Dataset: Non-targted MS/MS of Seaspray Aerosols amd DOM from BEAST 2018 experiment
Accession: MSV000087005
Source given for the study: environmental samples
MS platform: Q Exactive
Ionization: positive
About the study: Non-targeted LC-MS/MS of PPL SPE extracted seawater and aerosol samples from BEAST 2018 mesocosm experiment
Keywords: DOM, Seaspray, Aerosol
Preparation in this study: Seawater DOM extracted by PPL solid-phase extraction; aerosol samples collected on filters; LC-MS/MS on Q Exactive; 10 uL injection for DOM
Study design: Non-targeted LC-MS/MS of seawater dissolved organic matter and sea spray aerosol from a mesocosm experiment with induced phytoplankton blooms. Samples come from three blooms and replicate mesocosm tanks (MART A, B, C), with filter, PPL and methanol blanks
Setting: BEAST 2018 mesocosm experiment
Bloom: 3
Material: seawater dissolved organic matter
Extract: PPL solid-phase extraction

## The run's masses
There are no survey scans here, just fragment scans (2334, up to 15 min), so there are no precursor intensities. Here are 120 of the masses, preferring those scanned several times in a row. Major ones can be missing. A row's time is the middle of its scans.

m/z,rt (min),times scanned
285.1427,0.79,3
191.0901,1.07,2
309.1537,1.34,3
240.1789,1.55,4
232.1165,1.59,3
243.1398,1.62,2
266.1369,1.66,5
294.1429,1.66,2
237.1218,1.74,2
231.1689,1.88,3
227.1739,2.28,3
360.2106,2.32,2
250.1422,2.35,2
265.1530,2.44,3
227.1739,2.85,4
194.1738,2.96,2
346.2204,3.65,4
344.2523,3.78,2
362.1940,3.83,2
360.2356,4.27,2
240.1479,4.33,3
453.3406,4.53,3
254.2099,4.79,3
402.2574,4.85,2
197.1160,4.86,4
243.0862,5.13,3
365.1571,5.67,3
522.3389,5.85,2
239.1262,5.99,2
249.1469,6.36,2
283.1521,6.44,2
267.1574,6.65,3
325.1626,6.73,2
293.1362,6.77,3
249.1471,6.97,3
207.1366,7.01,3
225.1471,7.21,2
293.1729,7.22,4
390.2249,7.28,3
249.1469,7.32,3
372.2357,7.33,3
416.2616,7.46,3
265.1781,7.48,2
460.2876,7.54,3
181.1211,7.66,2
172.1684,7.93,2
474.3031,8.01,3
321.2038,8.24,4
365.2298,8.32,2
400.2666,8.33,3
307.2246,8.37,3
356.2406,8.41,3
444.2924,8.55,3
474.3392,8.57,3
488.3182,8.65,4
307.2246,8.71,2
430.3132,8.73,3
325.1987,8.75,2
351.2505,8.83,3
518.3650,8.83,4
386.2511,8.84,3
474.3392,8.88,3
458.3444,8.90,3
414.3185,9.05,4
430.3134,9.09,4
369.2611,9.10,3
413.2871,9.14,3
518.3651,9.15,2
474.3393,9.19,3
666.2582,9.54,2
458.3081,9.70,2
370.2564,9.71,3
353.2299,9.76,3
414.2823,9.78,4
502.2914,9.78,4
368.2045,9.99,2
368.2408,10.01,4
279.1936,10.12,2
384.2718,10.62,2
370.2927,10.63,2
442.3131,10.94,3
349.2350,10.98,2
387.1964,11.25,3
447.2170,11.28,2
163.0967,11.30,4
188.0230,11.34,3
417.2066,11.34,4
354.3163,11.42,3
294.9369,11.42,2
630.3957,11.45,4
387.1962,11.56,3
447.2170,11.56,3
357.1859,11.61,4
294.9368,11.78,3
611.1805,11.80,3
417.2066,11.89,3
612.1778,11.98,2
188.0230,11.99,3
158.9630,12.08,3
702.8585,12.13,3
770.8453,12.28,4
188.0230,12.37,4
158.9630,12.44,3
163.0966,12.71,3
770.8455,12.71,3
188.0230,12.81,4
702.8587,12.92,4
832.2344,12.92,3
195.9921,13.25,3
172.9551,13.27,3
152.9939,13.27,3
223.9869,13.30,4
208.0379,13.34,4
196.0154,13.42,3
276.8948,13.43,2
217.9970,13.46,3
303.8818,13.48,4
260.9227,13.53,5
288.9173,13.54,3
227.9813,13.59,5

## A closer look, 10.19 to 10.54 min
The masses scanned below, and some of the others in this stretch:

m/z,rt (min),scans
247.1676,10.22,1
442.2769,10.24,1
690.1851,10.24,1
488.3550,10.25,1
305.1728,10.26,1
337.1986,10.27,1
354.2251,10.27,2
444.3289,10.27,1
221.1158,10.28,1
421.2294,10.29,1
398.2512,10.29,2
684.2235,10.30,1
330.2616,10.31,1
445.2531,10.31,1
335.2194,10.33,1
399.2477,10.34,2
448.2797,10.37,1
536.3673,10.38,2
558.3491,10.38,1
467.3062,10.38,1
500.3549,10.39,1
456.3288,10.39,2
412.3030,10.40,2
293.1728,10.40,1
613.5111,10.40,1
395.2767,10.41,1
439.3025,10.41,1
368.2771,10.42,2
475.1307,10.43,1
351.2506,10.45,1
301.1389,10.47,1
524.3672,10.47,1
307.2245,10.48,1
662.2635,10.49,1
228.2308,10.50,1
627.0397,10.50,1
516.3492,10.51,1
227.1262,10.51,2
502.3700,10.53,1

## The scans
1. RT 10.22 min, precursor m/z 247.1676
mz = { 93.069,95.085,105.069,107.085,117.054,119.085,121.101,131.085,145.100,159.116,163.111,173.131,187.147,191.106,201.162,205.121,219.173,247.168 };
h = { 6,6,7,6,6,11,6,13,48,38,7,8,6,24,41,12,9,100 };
The ion is C16H23O2+.
Fragment ions: 247.168 precursor; 219.173 C15H23O+ (loss of CO); 205.121 C13H17O2+ (loss of C3H6); 201.162 C15H21+ (loss of CH2O2); 191.106 C12H15O2+ (loss of C4H8); 187.147 C14H19+ (loss of C2H4O2); 173.131 C13H17+ (loss of C3H6O2); 163.111 C11H15O+ (loss of C5H8O); 159.116 C12H15+ (loss of C4H8O2); 145.100 C11H13+; 131.085 C10H11+; 121.101 C9H13+; 119.085 C9H11+; 107.085 C8H11+; 105.069 C8H9+; 95.085 C7H11+; 93.069 C7H9+

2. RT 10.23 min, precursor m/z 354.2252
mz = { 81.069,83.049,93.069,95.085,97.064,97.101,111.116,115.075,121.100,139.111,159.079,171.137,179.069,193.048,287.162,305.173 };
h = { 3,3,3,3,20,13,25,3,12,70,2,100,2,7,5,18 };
Ion C19H32NO5+, likely [M+NH4]+ of C19H28O5; structure open.
Fragment ions: 305.173 C18H25O4+; 287.162 C18H23O3+; 193.048 C10H9O4+; 171.137 C10H19O2+; 139.111 C9H15O+; 121.100 C9H13+; 111.116 C8H15+; 97.101 C7H13+; 97.064 C6H9O+

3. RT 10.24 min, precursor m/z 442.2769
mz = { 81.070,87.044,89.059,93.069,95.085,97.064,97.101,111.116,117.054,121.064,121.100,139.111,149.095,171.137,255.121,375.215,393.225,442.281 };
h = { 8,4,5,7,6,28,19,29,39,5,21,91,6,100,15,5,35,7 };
The ion is C23H40NO7+.
Fragment ions: 442.281 precursor; 393.225 C22H33O6+; 375.215 C22H31O5+; 255.121 C13H19O5+; 171.137 C10H19O2+; 149.095 C10H13O+; 139.111 C9H15O+; 121.100 C9H13+; 121.064 C8H9O+; 117.054 C5H9O3+; 111.116 C8H15+; 97.101 C7H13+; 97.064 C6H9O+; 95.085 C7H11+; 93.069 C7H9+; 89.059 C4H9O2+; 87.044 C4H7O2+; 81.070 C6H9+

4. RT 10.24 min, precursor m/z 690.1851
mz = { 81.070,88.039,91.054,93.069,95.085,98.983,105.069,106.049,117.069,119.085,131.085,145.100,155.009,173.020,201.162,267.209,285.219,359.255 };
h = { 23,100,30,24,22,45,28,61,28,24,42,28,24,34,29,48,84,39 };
Small ions: 145.100 C11H13+, 131.085 C10H11+, 119.085 C9H11+, 117.069 C9H9+, 106.049 C3H8NO3+, 105.069 C8H9+, 95.085 C7H11+, 93.069 C7H9+, 91.054 C7H7+, 88.039 C3H6NO2+, 81.070 C6H9+. Commonly read as 91.054 (benzyl or tropylium), though other structures fit. Formula candidates: C23H41NNaO19S+ 0.24.

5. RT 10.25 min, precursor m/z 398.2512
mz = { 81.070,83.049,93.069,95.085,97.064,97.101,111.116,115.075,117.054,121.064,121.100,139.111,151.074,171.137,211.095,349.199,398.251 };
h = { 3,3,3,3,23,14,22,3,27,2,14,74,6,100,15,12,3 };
The ion is C21H36NO6+.
Fragment ions: 398.251 precursor; 349.199 C20H29O5+; 211.095 C11H15O4+; 171.137 C10H19O2+; 151.074 C9H11O2+; 139.111 C9H15O+; 121.100 C9H13+; 117.054 C5H9O3+; 111.116 C8H15+; 97.101 C7H13+; 97.064 C6H9O+

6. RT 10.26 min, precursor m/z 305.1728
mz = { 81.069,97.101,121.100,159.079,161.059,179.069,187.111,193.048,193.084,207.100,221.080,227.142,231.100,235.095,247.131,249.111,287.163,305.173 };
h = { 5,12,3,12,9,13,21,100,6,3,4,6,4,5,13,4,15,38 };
The ion is C18H25O4+.
Fragment ions: 305.173 precursor; 287.163 C18H23O3+ (loss of H2O); 249.111 C14H17O4+ (loss of C4H8); 247.131 C15H19O3+ (loss of C3H6O); 235.095 C13H15O4+ (loss of C5H10); 227.142 C16H19O+ (loss of C2H6O3); 221.080 C12H13O4+ (loss of C6H12); 193.084 C11H13O3+; 193.048 C10H9O4+; 187.111 C13H15O+; 179.069 C10H11O3+; 161.059 C10H9O2+; 159.079 C11H11O+; 97.101 C7H13+; 81.069 C6H9+

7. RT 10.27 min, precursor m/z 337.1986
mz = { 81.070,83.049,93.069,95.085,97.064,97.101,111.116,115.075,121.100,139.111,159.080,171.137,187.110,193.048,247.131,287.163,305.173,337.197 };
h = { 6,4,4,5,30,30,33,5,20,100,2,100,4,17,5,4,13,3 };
Ion C19H29O5+, likely [M+H]+ of C19H28O5; structure open.
Fragment ions: 337.197 precursor; 305.173 C18H25O4+ (loss of CH4O); 247.131 C15H19O3+ (loss of C4H10O2); 193.048 C10H9O4+; 187.110 C13H15O+; 171.137 C10H19O2+; 139.111 C9H15O+; 121.100 C9H13+; 115.075 C6H11O2+; 111.116 C8H15+; 97.101 C7H13+; 97.064 C6H9O+; 95.085 C7H11+; 93.069 C7H9+; 83.049 C5H7O+; 81.070 C6H9+

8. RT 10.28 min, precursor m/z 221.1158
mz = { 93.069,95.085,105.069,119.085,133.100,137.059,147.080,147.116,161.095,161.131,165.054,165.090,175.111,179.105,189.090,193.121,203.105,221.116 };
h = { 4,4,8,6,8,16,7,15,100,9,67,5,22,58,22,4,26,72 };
The ion is C13H17O3+.
Fragment ions: 221.116 precursor; 203.105 C13H15O2+ (loss of H2O); 193.121 C12H17O2+ (loss of CO); 189.090 C12H13O2+ (loss of CH4O); 179.105 C11H15O2+ (loss of C2H2O); 175.111 C12H15O+ (loss of CH2O2); 165.090 C10H13O2+ (loss of C3H4O); 165.054 C9H9O3+ (loss of C4H8); 161.095 C11H13O+ (loss of C2H4O2); 147.116 C11H15+ (loss of C2H2O3); 147.080 C10H11O+ (loss of C3H6O2); 137.059 C8H9O2+ (loss of C5H8O); 133.100 C10H13+ (loss of C3H4O3); 119.085 C9H11+; 105.069 C8H9+; 95.085 C7H11+; 93.069 C7H9+

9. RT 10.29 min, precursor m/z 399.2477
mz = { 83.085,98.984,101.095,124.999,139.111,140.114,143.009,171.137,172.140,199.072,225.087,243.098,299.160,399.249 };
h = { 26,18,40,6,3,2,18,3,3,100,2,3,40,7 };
[M+H]+, C18H39O7P, CCCCOCCOP(=O)(OCCOCCCC)OCCOCCCC, Tri(butoxyethyl)phosphate [level 2]. (Organic acids and derivatives > Organic phosphoric acids and derivatives).
Fragment ions: 399.249 precursor; 299.160 C12H28O6P+ (piece *OP(=O)(OCCOCCCC)OCCOCCCC); 243.098 C8H20O6P+; 225.087 C8H18O5P+; 199.072 C6H16O5P+; 143.009 C2H8O5P+; 124.999 C2H6O4P+; 101.095 C6H13O+ (piece *CCOCCCC); 98.984 H4O4P+; 83.085 C6H11+

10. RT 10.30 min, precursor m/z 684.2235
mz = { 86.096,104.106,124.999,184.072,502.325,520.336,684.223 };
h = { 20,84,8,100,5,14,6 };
Small ions: 104.106 C5H14NO+, 86.096 C5H12N+. Commonly read as 104.106 (choline), though other structures fit.

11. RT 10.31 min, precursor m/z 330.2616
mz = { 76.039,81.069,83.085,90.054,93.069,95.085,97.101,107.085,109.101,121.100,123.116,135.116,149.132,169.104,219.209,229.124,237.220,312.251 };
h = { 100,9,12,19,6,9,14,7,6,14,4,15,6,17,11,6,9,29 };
Formula C18H35NO4, ion [M+H]+. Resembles 3-hydroxyhexadecanoyl glycine (CCCCCCCCCCCCCC(O)CC(=O)NCC(=O)O) but not peak for peak; possibly an isomer. The spectrum does not place double bonds or branches. Class: Organic acids and derivatives > Carboxylic acids and derivatives.
Fragment ions: 312.251 C18H34NO3+ (loss of H2O); 237.220 C16H29O+ (loss of C2H7NO3); 219.209 C16H27+; 149.132 C11H17+; 135.116 C10H15+; 123.116 C9H15+; 121.100 C9H13+; 109.101 C8H13+; 107.085 C8H11+; 97.101 C7H13+; 95.085 C7H11+; 93.069 C7H9+; 83.085 C6H11+; 81.069 C6H9+; 76.039 C2H6NO2+

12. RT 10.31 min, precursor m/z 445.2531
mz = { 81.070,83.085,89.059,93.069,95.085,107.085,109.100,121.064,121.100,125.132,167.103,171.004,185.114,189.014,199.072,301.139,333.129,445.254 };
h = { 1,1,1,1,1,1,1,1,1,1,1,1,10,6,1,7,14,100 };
Ion C24H38NaO6+, likely [M+Na]+ of C24H38O6; structure open.
Fragment ions: 445.254 precursor; 333.129 C16H22NaO6+; 301.139 C16H22NaO4+; 199.072 C11H12NaO2+; 189.014 C8H6NaO4+; 185.114 C8H18NaO3+; 167.103 C8H16NaO2+; 125.132 C9H17+; 121.100 C9H13+; 121.064 C8H9O+; 109.100 C8H13+; 107.085 C8H11+; 95.085 C7H11+; 93.069 C7H9+; 83.085 C6H11+; 81.070 C6H9+

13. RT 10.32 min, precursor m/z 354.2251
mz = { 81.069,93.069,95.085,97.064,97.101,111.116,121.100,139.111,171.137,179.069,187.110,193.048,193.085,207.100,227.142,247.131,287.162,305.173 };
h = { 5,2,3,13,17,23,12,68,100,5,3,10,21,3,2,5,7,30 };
Ion C19H32NO5+, likely [M+NH4]+ of C19H28O5; structure open.
Fragment ions: 305.173 C18H25O4+; 287.162 C18H23O3+; 193.085 C11H13O3+; 193.048 C10H9O4+; 179.069 C10H11O3+; 171.137 C10H19O2+; 139.111 C9H15O+; 121.100 C9H13+; 111.116 C8H15+; 97.101 C7H13+; 97.064 C6H9O+; 81.069 C6H9+

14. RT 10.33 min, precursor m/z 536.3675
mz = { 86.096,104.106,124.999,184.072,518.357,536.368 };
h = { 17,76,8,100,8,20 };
lysophosphatidylcholine; LPC 19:1; C27H54NO7P; [M+H]+.
Fragment ions: 536.368 precursor; 518.357 C27H53NO6P+ (loss of H2O); 184.072 C5H15NO4P+; 124.999 C2H6O4P+; 104.106 C5H14NO+; 86.096 C5H12N+

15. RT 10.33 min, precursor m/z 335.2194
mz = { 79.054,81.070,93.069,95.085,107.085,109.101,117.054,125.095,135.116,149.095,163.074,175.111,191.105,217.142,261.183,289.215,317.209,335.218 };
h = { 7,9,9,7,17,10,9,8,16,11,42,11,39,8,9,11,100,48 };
Ion C20H31O4+, likely [M+H]+ of C20H30O4; structure open.
Fragment ions: 335.218 precursor; 317.209 C20H29O3+ (loss of H2O); 289.215 C19H29O2+ (loss of CH2O2); 261.183 C17H25O2+ (loss of C3H6O2); 217.142 C11H21O4+; 191.105 C12H15O2+; 175.111 C12H15O+; 163.074 C10H11O2+; 149.095 C10H13O+; 135.116 C10H15+; 125.095 C8H13O+; 117.054 C5H9O3+; 109.101 C8H13+; 107.085 C8H11+; 95.085 C7H11+; 93.069 C7H9+; 81.070 C6H9+; 79.054 C6H7+

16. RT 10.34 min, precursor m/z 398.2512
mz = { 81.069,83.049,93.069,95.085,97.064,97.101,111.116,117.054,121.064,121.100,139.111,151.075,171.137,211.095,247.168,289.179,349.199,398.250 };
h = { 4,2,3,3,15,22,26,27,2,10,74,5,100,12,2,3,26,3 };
Ion C21H36NO6+, likely [M+NH4]+ of C21H32O6; structure open.
Fragment ions: 398.250 precursor; 349.199 C20H29O5+; 211.095 C11H15O4+; 171.137 C10H19O2+; 151.075 C9H11O2+; 139.111 C9H15O+; 121.100 C9H13+; 117.054 C5H9O3+; 111.116 C8H15+; 97.101 C7H13+; 97.064 C6H9O+

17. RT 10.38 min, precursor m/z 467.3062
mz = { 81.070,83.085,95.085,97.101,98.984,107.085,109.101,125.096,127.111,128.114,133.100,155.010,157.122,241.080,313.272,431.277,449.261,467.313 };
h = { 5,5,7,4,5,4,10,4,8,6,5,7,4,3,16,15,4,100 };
Small ions: 157.122 C9H17O2+, 133.100 C10H13+, 127.111 C8H15O+, 109.101 C8H13+, 107.085 C8H11+, 97.101 C7H13+, 95.085 C7H11+, 83.085 C6H11+, 81.070 C6H9+.

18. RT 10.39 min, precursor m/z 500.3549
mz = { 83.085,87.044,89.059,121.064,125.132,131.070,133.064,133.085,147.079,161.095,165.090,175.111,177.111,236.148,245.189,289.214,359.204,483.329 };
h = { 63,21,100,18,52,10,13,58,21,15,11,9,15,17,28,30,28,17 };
Ion C27H50NO7+, likely [M+NH4]+ of C27H46O7; structure open. Likely class: Benzene and substituted derivatives.
Fragment ions: 483.329 C27H47O7+ (loss of NH3); 359.204 C18H31O7+; 245.189 C17H25O+; 236.148 C10H22NO5+; 175.111 C12H15O+; 165.090 C10H13O2+; 161.095 C11H13O+; 147.079 C10H11O+; 133.064 C9H9O+; 131.070 C6H11O3+; 125.132 C9H17+; 121.064 C8H9O+; 87.044 C4H7O2+; 83.085 C6H11+

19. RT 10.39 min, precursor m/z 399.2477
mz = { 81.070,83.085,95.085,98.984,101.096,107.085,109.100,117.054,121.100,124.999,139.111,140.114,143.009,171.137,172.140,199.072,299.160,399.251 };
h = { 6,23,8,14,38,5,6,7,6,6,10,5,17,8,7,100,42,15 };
[M+H]+ of C18H39O7P, probably Tri(butoxyethyl)phosphate, CCCCOCCOP(=O)(OCCOCCCC)OCCOCCCC. Likely class: Organic phosphoric acids and derivatives.
Fragment ions: 399.251 precursor; 299.160 C12H28O6P+ (piece *OP(=O)(OCCOCCCC)OCCOCCCC); 199.072 C6H16O5P+; 171.137 C10H19O2+; 143.009 C2H8O5P+; 139.111 C9H15O+; 124.999 C2H6O4P+; 121.100 C9H13+; 117.054 C5H9O3+; 109.100 C8H13+; 107.085 C8H11+; 101.096 C6H13O+ (piece *CCOCCCC); 98.984 H4O4P+; 95.085 C7H11+; 83.085 C6H11+; 81.070 C6H9+
Possible structures for C18H39O7P [M+H]+ (probability): Tri(butoxyethyl)phosphate, CCCCOCCOP(=O)(OCCOCCCC)OCCOCCCC: 89%; other: 11%

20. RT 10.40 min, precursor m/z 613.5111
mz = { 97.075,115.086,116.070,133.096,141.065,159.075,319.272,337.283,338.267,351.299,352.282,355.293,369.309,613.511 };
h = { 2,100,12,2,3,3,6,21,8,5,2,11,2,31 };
Ion C35H69N2O6+, likely [M+H]+ of C35H68N2O6; structure open. Likely class: Carboxylic acids and derivatives.
Fragment ions: 613.511 precursor; 355.293 C20H39N2O3+; 351.299 C21H39N2O2+; 338.267 C20H36NO3+; 337.283 C20H37N2O2+; 319.272 C20H35N2O+; 116.070 C5H10NO2+; 115.086 C5H11N2O+
Possible structures for C35H68N2O6 [M+H]+ (probability): CC(C)CCCCCCCCCC(O)CC(=O)OC(CCCCCCCCCC(C)C)CC(=O)NC(CCCN)C(=O)O (in silico): 14%; other: 86%

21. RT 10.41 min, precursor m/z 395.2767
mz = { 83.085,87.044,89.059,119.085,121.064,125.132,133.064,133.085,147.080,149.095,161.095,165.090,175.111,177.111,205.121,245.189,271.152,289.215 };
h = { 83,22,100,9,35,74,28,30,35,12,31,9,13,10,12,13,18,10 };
The ion is C23H39O5+.
Fragment ions: 289.215 C19H29O2+; 271.152 C14H23O5+; 245.189 C17H25O+; 205.121 C13H17O2+; 175.111 C12H15O+; 165.090 C10H13O2+; 161.095 C11H13O+; 149.095 C10H13O+; 147.080 C10H11O+; 133.064 C9H9O+; 125.132 C9H17+; 121.064 C8H9O+; 119.085 C9H11+; 87.044 C4H7O2+; 83.085 C6H11+

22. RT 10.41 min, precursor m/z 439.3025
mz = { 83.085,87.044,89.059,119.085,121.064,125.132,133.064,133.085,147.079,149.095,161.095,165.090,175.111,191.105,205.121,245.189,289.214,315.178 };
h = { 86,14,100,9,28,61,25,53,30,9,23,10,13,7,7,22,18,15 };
The ion is C25H43O6+.
Fragment ions: 315.178 C16H27O6+; 289.214 C19H29O2+; 245.189 C17H25O+; 205.121 C13H17O2+; 191.105 C12H15O2+; 175.111 C12H15O+; 165.090 C10H13O2+; 161.095 C11H13O+; 149.095 C10H13O+; 147.079 C10H11O+; 133.064 C9H9O+; 125.132 C9H17+; 121.064 C8H9O+; 119.085 C9H11+; 87.044 C4H7O2+; 83.085 C6H11+

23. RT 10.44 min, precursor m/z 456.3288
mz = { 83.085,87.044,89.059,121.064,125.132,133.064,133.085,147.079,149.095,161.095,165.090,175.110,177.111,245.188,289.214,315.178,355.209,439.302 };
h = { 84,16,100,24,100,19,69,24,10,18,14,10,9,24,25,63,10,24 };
Ion C25H46NO6+, likely [M+NH4]+ of C25H42O6; structure open. Likely class: Benzene and substituted derivatives.
Fragment ions: 439.302 C25H43O6+ (loss of NH3); 355.209 C19H31O6+; 315.178 C16H27O6+; 245.188 C17H25O+; 175.110 C12H15O+; 165.090 C10H13O2+; 161.095 C11H13O+; 149.095 C10H13O+; 147.079 C10H11O+; 133.064 C9H9O+; 125.132 C9H17+; 121.064 C8H9O+; 87.044 C4H7O2+; 83.085 C6H11+

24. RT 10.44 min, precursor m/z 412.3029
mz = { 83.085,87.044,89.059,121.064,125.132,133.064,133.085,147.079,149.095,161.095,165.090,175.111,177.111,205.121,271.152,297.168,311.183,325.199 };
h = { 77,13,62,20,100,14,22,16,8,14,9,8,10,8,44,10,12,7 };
The ion is C23H42NO5+.
Fragment ions: 325.199 C18H29O5+ (loss of C5H13N); 311.183 C17H27O5+; 297.168 C16H25O5+; 271.152 C14H23O5+; 205.121 C13H17O2+; 175.111 C12H15O+; 165.090 C10H13O2+; 161.095 C11H13O+; 149.095 C10H13O+; 147.079 C10H11O+; 133.064 C9H9O+; 125.132 C9H17+; 121.064 C8H9O+; 87.044 C4H7O2+; 83.085 C6H11+

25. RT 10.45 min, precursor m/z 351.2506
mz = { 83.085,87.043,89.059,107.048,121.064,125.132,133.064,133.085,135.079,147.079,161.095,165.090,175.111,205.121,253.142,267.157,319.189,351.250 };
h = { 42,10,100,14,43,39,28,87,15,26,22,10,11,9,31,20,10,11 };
The ion is C21H35O4+.
Fragment ions: 351.250 precursor; 267.157 C15H23O4+ (loss of C6H12); 253.142 C14H21O4+ (loss of C7H14); 205.121 C13H17O2+; 175.111 C12H15O+; 165.090 C10H13O2+; 161.095 C11H13O+; 147.079 C10H11O+; 135.079 C9H11O+; 133.064 C9H9O+; 125.132 C9H17+; 121.064 C8H9O+; 107.048 C7H7O+; 87.043 C4H7O2+; 83.085 C6H11+

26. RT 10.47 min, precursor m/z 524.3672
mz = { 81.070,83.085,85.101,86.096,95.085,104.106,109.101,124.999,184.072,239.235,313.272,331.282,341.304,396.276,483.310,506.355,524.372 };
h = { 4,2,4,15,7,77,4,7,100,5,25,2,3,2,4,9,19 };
[M+H]+ of LPC 18:0, C26H54NO7P (rule-based lipid annotation). Branching and the place of the chain on the backbone are not determined.
Fragment ions: 524.372 precursor; 313.272 C19H37O3+; 239.235 C16H31O+; 184.072 C5H15NO4P+; 124.999 C2H6O4P+; 104.106 C5H14NO+; 95.085 C7H11+; 86.096 C5H12N+

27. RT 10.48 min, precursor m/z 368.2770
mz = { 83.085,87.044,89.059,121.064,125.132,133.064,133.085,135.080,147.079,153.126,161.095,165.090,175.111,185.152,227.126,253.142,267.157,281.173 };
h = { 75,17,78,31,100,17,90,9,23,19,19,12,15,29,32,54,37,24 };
Ion C21H38NO4+, likely [M+NH4]+ of C21H34O4; structure open.
Fragment ions: 281.173 C16H25O4+ (loss of C5H13N); 267.157 C15H23O4+; 253.142 C14H21O4+; 227.126 C12H19O4+; 185.152 C11H21O2+; 175.111 C12H15O+; 165.090 C10H13O2+; 161.095 C11H13O+; 153.126 C10H17O+; 147.079 C10H11O+; 135.080 C9H11O+; 133.064 C9H9O+; 125.132 C9H17+; 121.064 C8H9O+; 87.044 C4H7O2+; 83.085 C6H11+

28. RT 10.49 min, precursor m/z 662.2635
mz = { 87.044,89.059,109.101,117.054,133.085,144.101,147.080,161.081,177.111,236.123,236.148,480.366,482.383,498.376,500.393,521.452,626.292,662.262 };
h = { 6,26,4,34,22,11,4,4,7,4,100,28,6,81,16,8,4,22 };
Small ions: 144.101 C7H14NO2+, 133.085 C6H13O3+, 117.054 C5H9O3+, 89.059 C4H9O2+, 87.044 C4H7O2+. Commonly read as 133.085 (polyethylene glycol unit), 89.059 (polyethylene glycol unit), though other structures fit.

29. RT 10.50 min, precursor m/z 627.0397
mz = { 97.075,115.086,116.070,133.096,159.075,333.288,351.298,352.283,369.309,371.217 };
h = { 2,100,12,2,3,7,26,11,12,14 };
Small ions: 116.070 C5H10NO2+, 115.086 C5H11N2O+.

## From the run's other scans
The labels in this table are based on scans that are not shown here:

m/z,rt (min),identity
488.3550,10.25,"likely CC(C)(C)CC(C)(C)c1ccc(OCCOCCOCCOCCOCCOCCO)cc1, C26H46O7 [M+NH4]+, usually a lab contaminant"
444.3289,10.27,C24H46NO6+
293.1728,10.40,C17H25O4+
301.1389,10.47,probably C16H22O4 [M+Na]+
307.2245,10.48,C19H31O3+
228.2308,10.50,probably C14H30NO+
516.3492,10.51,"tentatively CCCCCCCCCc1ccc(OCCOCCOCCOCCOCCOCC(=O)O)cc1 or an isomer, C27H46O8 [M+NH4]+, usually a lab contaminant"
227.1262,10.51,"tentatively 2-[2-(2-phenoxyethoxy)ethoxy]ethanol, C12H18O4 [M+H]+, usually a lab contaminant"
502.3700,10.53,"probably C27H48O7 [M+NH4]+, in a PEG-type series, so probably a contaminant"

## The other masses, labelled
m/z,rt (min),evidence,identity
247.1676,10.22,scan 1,C16H23O2+
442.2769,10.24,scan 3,C23H40NO7+
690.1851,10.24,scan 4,not assigned
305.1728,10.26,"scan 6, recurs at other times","C18H25O4+ (perhaps background, or a peak's tail)"
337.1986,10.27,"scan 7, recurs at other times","probably C19H28O5 [M+H]+ (perhaps background, or a peak's tail)"
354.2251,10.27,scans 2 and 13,probably C19H28O5 [M+NH4]+
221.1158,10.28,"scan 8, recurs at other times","C13H17O3+ (perhaps background, or a peak's tail)"
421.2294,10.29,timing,"probably [M+Na]+ of the molecule that gives 399.2477 (putatively Tri(butoxyethyl)phosphate), usually a lab contaminant"
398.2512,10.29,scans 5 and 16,probably C21H32O6 [M+NH4]+
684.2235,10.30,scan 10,not assigned
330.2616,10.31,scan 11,"tentatively 3-hydroxyhexadecanoyl glycine or an isomer, C18H35NO4 [M+H]+"
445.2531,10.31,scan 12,probably C24H38O6 [M+Na]+
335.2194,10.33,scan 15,probably C20H30O4 [M+H]+
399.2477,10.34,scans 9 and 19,"putatively Tri(butoxyethyl)phosphate, C18H39O7P [M+H]+, usually a lab contaminant"
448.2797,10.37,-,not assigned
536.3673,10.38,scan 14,"LPC 19:1, C27H54NO7P [M+H]+"
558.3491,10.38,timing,probably [M+Na]+ of the molecule that gives 536.3673 (LPC 19:1)
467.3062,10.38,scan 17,not assigned
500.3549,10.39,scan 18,probably C27H46O7 [M+NH4]+
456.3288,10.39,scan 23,probably C25H42O6 [M+NH4]+
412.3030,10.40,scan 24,C23H42NO5+
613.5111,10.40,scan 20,probably C35H68N2O6 [M+H]+
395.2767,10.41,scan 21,C23H39O5+
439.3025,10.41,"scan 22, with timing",probably [M+H]+ of the molecule that gives 456.3288 (C25H42O6)
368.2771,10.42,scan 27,probably C21H34O4 [M+NH4]+
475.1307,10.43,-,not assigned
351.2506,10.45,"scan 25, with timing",probably [M+H]+ of the molecule that gives 368.2771 (C21H34O4)
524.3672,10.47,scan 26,"LPC 18:0, C26H54NO7P [M+H]+"
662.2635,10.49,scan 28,not assigned
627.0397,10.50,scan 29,not assigned

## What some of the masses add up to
- At 10.34 min, 2 masses probably come from one molecule, putatively Tri(butoxyethyl)phosphate (C18H39O7P), usually a lab contaminant: 399.2477 [M+H]+ and 421.2294 [M+Na]+.
- At 10.38 min, 2 masses probably come from one molecule, LPC 19:1 (C27H54NO7P): 536.3673 [M+H]+ and 558.3491 [M+Na]+.
- At 10.39 min, 2 masses probably come from one molecule, C25H42O6: 456.3288 [M+NH4]+ and 439.3025 [M+H]+.
- At 10.42 min, 2 masses probably come from one molecule, C21H34O4: 368.2771 [M+NH4]+ and 351.2506 [M+H]+.